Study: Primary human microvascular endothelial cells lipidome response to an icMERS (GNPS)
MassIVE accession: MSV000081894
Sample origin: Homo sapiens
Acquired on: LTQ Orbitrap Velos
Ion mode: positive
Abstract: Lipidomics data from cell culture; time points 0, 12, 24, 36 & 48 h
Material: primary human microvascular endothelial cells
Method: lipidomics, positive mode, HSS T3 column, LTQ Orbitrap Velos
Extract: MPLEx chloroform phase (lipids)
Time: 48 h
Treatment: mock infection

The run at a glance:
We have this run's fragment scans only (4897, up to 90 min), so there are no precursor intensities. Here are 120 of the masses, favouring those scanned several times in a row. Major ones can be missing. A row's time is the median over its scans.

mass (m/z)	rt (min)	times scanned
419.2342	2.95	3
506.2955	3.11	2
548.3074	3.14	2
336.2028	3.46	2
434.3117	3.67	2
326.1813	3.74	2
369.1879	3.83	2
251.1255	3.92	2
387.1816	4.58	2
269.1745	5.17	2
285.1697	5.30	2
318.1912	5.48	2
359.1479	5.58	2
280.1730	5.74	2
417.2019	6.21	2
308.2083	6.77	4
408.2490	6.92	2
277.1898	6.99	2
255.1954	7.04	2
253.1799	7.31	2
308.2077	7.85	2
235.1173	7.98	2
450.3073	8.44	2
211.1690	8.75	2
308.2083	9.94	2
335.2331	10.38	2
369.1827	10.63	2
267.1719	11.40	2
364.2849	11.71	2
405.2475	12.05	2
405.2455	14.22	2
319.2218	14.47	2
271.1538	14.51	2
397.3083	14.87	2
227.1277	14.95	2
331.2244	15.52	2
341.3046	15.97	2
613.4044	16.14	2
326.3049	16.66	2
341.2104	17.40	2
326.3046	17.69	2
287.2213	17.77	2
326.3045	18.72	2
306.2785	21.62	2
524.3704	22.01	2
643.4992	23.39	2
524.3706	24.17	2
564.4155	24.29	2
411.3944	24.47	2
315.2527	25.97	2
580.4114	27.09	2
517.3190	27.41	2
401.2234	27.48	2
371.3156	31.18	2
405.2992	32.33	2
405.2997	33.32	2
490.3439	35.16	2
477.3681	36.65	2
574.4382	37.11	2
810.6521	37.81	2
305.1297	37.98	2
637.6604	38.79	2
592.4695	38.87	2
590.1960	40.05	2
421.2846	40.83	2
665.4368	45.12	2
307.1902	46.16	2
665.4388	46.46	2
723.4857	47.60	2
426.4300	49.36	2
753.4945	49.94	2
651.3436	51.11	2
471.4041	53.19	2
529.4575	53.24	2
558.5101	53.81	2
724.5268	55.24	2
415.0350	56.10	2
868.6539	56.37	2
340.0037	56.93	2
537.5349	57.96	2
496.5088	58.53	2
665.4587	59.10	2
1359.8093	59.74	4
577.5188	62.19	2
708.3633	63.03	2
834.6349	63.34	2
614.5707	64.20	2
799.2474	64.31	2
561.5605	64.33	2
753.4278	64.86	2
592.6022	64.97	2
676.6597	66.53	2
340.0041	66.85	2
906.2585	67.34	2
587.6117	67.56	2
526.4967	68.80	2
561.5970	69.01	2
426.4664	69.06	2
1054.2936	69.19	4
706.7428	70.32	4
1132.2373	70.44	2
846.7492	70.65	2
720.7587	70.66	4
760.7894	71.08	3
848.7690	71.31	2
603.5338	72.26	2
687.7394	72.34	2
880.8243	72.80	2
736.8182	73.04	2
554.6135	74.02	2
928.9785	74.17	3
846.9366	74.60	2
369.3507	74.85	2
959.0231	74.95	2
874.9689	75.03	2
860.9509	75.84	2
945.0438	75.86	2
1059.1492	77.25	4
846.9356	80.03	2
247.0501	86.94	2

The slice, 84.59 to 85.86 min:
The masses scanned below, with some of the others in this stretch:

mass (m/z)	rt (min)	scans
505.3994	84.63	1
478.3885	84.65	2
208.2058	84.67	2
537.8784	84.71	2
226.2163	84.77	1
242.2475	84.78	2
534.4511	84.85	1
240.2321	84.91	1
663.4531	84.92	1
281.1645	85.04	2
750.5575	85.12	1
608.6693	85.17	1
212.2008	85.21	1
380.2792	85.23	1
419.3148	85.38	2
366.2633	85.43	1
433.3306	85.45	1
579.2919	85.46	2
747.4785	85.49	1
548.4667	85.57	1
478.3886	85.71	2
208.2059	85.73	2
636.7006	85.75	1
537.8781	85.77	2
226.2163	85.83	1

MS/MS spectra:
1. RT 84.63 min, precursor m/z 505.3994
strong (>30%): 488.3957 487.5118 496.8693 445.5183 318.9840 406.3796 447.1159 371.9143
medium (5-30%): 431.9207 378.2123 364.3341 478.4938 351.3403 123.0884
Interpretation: Best ion formula, uncertain: C30H53N2O4+. Some main peaks are unassigned, so the spectrum may be mixed.

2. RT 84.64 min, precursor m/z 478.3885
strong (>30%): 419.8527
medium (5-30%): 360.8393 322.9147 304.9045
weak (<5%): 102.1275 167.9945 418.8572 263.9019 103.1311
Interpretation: Best ion formula, uncertain: C29H52NO4+. A better scan would help confirm this. Some main peaks are unassigned, so the spectrum may be mixed.

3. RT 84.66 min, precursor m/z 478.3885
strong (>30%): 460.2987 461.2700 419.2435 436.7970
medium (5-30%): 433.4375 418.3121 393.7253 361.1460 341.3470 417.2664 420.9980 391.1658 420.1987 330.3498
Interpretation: Best ion formula, uncertain: C29H52NO4+. A better scan would help confirm this. Some main peaks are unassigned, so the spectrum may be mixed.

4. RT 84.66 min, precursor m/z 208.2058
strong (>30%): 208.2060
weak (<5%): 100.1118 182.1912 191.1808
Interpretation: Ion C14H26N+, likely [M+H]+ of C14H25N; structure open.
Fragment ions:
- m/z 208.2060 precursor
- m/z 182.1912 C12H24N+
- m/z 100.1118 C6H14N+
Possible structures for C14H25N [M+H]+ (probability):
- Somantadine, CC(C)(N)CC12CC3CC(CC(C3)C1)C2, p=0.34
- none of these, p=0.66

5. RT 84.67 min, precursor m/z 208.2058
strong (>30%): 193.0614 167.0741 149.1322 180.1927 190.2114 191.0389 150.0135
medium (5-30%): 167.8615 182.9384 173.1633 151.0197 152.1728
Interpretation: Best ion formula, uncertain: C14H26N+. Some main peaks are unassigned, so the spectrum may be mixed.

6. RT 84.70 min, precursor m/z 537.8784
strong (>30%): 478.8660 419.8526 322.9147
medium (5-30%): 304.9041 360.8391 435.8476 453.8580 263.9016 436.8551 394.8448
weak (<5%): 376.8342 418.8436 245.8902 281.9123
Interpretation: Reads as inorganic or metal-containing ion.

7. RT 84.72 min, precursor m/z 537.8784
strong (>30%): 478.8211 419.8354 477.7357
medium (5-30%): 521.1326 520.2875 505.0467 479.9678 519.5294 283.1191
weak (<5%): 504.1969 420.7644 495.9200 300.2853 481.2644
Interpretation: Reads as inorganic or metal-containing ion. A better scan would help confirm this.

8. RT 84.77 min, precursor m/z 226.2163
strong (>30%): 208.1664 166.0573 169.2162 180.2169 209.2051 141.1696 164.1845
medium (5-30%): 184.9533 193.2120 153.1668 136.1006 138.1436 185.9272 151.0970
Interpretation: Best ion formula, uncertain: C14H28NO+. Another ion of the same compound would help confirm this. Some main peaks are unassigned, so the spectrum may be mixed.

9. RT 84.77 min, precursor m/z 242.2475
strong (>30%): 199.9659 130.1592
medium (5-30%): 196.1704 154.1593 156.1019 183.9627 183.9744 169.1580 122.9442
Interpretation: Low-mass fragments fit 154.1593 C10H20N+, 130.1592 C8H20N+.

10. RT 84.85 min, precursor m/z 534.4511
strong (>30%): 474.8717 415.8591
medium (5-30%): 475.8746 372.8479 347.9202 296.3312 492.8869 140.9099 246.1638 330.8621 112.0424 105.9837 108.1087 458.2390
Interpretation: Best ion formula, uncertain: C33H60NO4+. A better scan would help confirm this.

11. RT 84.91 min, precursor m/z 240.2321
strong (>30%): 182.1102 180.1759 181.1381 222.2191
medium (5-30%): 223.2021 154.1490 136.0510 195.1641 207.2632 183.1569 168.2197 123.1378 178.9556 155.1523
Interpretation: Best ion formula, uncertain: C15H30NO+. Some main peaks are unassigned, so the spectrum may be mixed.

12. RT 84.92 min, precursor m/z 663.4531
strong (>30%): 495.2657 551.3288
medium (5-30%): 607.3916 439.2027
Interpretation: [M+H]+ of C42H63O4P; probably Tris(2,4-di-tert-butylphenyl)phosphate, CC(C)(C)c1ccc(OP(=O)(Oc2ccc(C(C)(C)C)cc2C(C)(C)C)Oc2ccc(C(C)(C)C)cc2C(C)(C)C)c(C(C)(C)C)c1 or a near isomer.
Fragment ions:
- m/z 607.3916 C38H56O4P+
- m/z 551.3288 C34H48O4P+
- m/z 495.2657 C30H40O4P+
- m/z 439.2027 C26H32O4P+
Possible structures for C42H63O4P [M+H]+ (probability):
- Tris(2,4-di-tert-butylphenyl)phosphate, CC(C)(C)c1ccc(OP(=O)(Oc2ccc(C(C)(C)C)cc2C(C)(C)C)Oc2ccc(C(C)(C)C)cc2C(C)(C)C)c(C(C)(C)C)c1, p=0.43
- tris(3,5-ditert-butylphenyl) phosphate, CC(C)(C)c1cc(OP(=O)(Oc2cc(C(C)(C)C)cc(C(C)(C)C)c2)Oc2cc(C(C)(C)C)cc(C(C)(C)C)c2)cc(C(C)(C)C)c1, p=0.04
- none of these, p=0.53

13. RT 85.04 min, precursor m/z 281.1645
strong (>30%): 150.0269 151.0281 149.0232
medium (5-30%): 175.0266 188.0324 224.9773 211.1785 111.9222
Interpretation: Best ion formula, uncertain: C18H21N2O+. A better scan would help confirm this.

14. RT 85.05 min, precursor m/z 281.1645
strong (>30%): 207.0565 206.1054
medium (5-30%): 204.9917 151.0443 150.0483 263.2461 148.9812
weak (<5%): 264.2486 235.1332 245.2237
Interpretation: Best ion formula, uncertain: C18H21N2O+. A better scan would help confirm this. Some main peaks are unassigned, so the spectrum may be mixed.

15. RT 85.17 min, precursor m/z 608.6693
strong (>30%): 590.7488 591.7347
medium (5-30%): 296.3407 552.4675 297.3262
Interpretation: Reads as inorganic or metal-containing ion. A better scan would help confirm this.

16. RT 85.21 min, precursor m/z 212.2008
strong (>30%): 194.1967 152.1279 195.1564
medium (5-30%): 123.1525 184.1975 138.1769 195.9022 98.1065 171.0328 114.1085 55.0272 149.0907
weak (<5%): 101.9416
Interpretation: Best ion formula, uncertain: C13H26NO+. Some main peaks are unassigned, so the spectrum may be mixed.

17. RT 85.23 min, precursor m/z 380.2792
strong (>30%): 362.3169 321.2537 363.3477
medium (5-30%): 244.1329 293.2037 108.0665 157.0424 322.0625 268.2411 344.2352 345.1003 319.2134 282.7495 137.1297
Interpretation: Best ion formula, uncertain: C22H38NO4+. Some main peaks are unassigned, so the spectrum may be mixed.

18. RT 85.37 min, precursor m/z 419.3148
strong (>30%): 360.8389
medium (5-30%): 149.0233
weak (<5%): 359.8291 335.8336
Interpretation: Ion C26H43O4+, likely [M+H]+ of C26H42O4; structure open. Some main peaks are unassigned, so the spectrum may be mixed.

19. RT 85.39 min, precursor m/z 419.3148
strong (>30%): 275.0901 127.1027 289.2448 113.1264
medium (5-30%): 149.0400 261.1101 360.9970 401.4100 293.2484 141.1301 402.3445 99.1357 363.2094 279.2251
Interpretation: Best ion formula, uncertain: C26H43O4+. A better scan would help confirm this. Some main peaks are unassigned, so the spectrum may be mixed.

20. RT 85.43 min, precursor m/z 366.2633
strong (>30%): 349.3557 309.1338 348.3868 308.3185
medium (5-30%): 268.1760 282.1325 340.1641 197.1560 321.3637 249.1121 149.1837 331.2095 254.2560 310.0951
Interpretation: Best ion formula, uncertain: C21H36NO4+. A better scan would help confirm this. Some main peaks are unassigned, so the spectrum may be mixed.

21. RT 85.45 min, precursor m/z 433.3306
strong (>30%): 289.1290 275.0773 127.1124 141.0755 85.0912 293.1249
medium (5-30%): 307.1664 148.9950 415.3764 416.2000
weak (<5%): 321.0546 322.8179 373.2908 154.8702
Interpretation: Best ion formula, uncertain: C27H45O4+. Some main peaks are unassigned, so the spectrum may be mixed.

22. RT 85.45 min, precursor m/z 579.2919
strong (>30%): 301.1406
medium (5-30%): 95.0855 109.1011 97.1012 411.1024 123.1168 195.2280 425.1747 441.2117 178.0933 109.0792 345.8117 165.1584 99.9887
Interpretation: Best ion formula, uncertain: C32H44NaO8+. A better scan would help confirm this.
Fragment ions:
- m/z 301.1406 C16H22NaO4+
- m/z 123.1168 C9H15+
- m/z 109.1011 C8H13+
- m/z 97.1012 C7H13+
- m/z 95.0855 C7H11+

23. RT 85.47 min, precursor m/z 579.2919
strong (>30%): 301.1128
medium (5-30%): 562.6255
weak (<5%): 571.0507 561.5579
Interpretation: Best ion formula, uncertain: C32H44NaO8+. A better scan would help confirm this. Some main peaks are unassigned, so the spectrum may be mixed.

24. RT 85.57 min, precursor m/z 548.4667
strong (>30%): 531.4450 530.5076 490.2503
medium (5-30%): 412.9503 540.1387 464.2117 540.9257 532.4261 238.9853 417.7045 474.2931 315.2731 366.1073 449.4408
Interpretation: Best ion formula, uncertain: C34H62NO4+. A better scan would help confirm this. Some main peaks are unassigned, so the spectrum may be mixed.

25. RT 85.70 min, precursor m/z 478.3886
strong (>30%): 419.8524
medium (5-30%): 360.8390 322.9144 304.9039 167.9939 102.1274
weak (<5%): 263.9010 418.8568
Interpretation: Best ion formula, uncertain: C29H52NO4+. A better scan would help confirm this. Some main peaks are unassigned, so the spectrum may be mixed.

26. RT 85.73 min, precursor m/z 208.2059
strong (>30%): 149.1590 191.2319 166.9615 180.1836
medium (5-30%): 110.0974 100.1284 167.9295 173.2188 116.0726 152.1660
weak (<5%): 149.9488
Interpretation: Ion formula C14H26N+; adduct and structure open. A better scan would help confirm this. Some main peaks are unassigned, so the spectrum may be mixed.

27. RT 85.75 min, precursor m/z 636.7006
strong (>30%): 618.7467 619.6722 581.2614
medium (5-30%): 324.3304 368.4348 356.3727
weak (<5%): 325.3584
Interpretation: Best ion formula, uncertain: C43H90NO+.

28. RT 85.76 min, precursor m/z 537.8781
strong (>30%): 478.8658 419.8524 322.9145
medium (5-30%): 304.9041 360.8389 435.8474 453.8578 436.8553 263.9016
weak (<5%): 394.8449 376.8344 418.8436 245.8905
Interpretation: Reads as inorganic or metal-containing ion.

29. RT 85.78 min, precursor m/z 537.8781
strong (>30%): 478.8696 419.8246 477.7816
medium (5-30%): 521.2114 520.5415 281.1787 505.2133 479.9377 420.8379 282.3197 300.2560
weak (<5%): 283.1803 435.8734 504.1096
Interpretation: Reads as inorganic or metal-containing ion. A better scan would help confirm this.

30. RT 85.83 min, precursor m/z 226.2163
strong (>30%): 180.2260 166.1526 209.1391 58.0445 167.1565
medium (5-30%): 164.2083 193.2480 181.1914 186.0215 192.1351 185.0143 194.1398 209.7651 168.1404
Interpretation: Best ion formula, uncertain: C14H28NO+. Another ion of the same compound would help confirm this. Some main peaks are unassigned, so the spectrum may be mixed.

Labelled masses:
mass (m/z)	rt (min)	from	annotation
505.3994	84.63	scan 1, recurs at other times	tentatively C30H53N2O4+ (the spectrum may be mixed) (perhaps background, or a peak's tail)
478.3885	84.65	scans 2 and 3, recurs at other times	tentatively C29H52NO4+ (the spectrum may be mixed) (perhaps background, or a peak's tail)
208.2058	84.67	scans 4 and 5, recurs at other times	probably C14H25N [M+H]+ (perhaps background, or a peak's tail)
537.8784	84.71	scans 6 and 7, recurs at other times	probably an inorganic or metal-containing ion (perhaps background, or a peak's tail)
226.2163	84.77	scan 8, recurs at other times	tentatively C14H28NO+ (the spectrum may be mixed) (perhaps background, or a peak's tail)
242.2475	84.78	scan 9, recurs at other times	unlabelled (perhaps background, or a peak's tail)
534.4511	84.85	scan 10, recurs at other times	tentatively C33H60NO4+ (perhaps background, or a peak's tail)
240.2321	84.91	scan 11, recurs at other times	tentatively C15H30NO+ (the spectrum may be mixed) (perhaps background, or a peak's tail)
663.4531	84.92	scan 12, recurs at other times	likely Tris(2,4-di-tert-butylphenyl)phosphate or an isomer, C42H63O4P [M+H]+, usually a lab contaminant (perhaps background, or a peak's tail)
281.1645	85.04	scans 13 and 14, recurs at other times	tentatively C18H21N2O+ (perhaps background, or a peak's tail)
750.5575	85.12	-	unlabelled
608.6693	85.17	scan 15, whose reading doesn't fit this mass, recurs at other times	unlabelled (perhaps background, or a peak's tail)
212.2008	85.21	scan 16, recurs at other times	tentatively C13H26NO+ (the spectrum may be mixed) (perhaps background, or a peak's tail)
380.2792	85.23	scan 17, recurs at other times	tentatively C22H38NO4+ (the spectrum may be mixed) (perhaps background, or a peak's tail)
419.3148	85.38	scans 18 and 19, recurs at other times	probably C26H42O4 [M+H]+ (the spectrum may be mixed) (perhaps background, or a peak's tail)
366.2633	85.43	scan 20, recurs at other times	tentatively C21H36NO4+ (the spectrum may be mixed) (perhaps background, or a peak's tail)
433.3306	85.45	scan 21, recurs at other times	tentatively C27H45O4+ (the spectrum may be mixed) (perhaps background, or a peak's tail)
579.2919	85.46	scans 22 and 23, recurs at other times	tentatively C32H44NaO8+ (perhaps background, or a peak's tail)
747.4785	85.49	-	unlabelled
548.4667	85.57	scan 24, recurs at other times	tentatively C34H62NO4+ (the spectrum may be mixed) (perhaps background, or a peak's tail)
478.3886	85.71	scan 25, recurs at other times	tentatively C29H52NO4+ (the spectrum may be mixed) (perhaps background, or a peak's tail)
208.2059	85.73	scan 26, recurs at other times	probably C14H26N+ (the spectrum may be mixed) (perhaps background, or a peak's tail)
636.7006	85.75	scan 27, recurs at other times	tentatively C43H90NO+ (perhaps background, or a peak's tail)
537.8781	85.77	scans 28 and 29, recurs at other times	probably an inorganic or metal-containing ion (perhaps background, or a peak's tail)
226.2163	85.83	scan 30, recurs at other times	tentatively C14H28NO+ (the spectrum may be mixed) (perhaps background, or a peak's tail)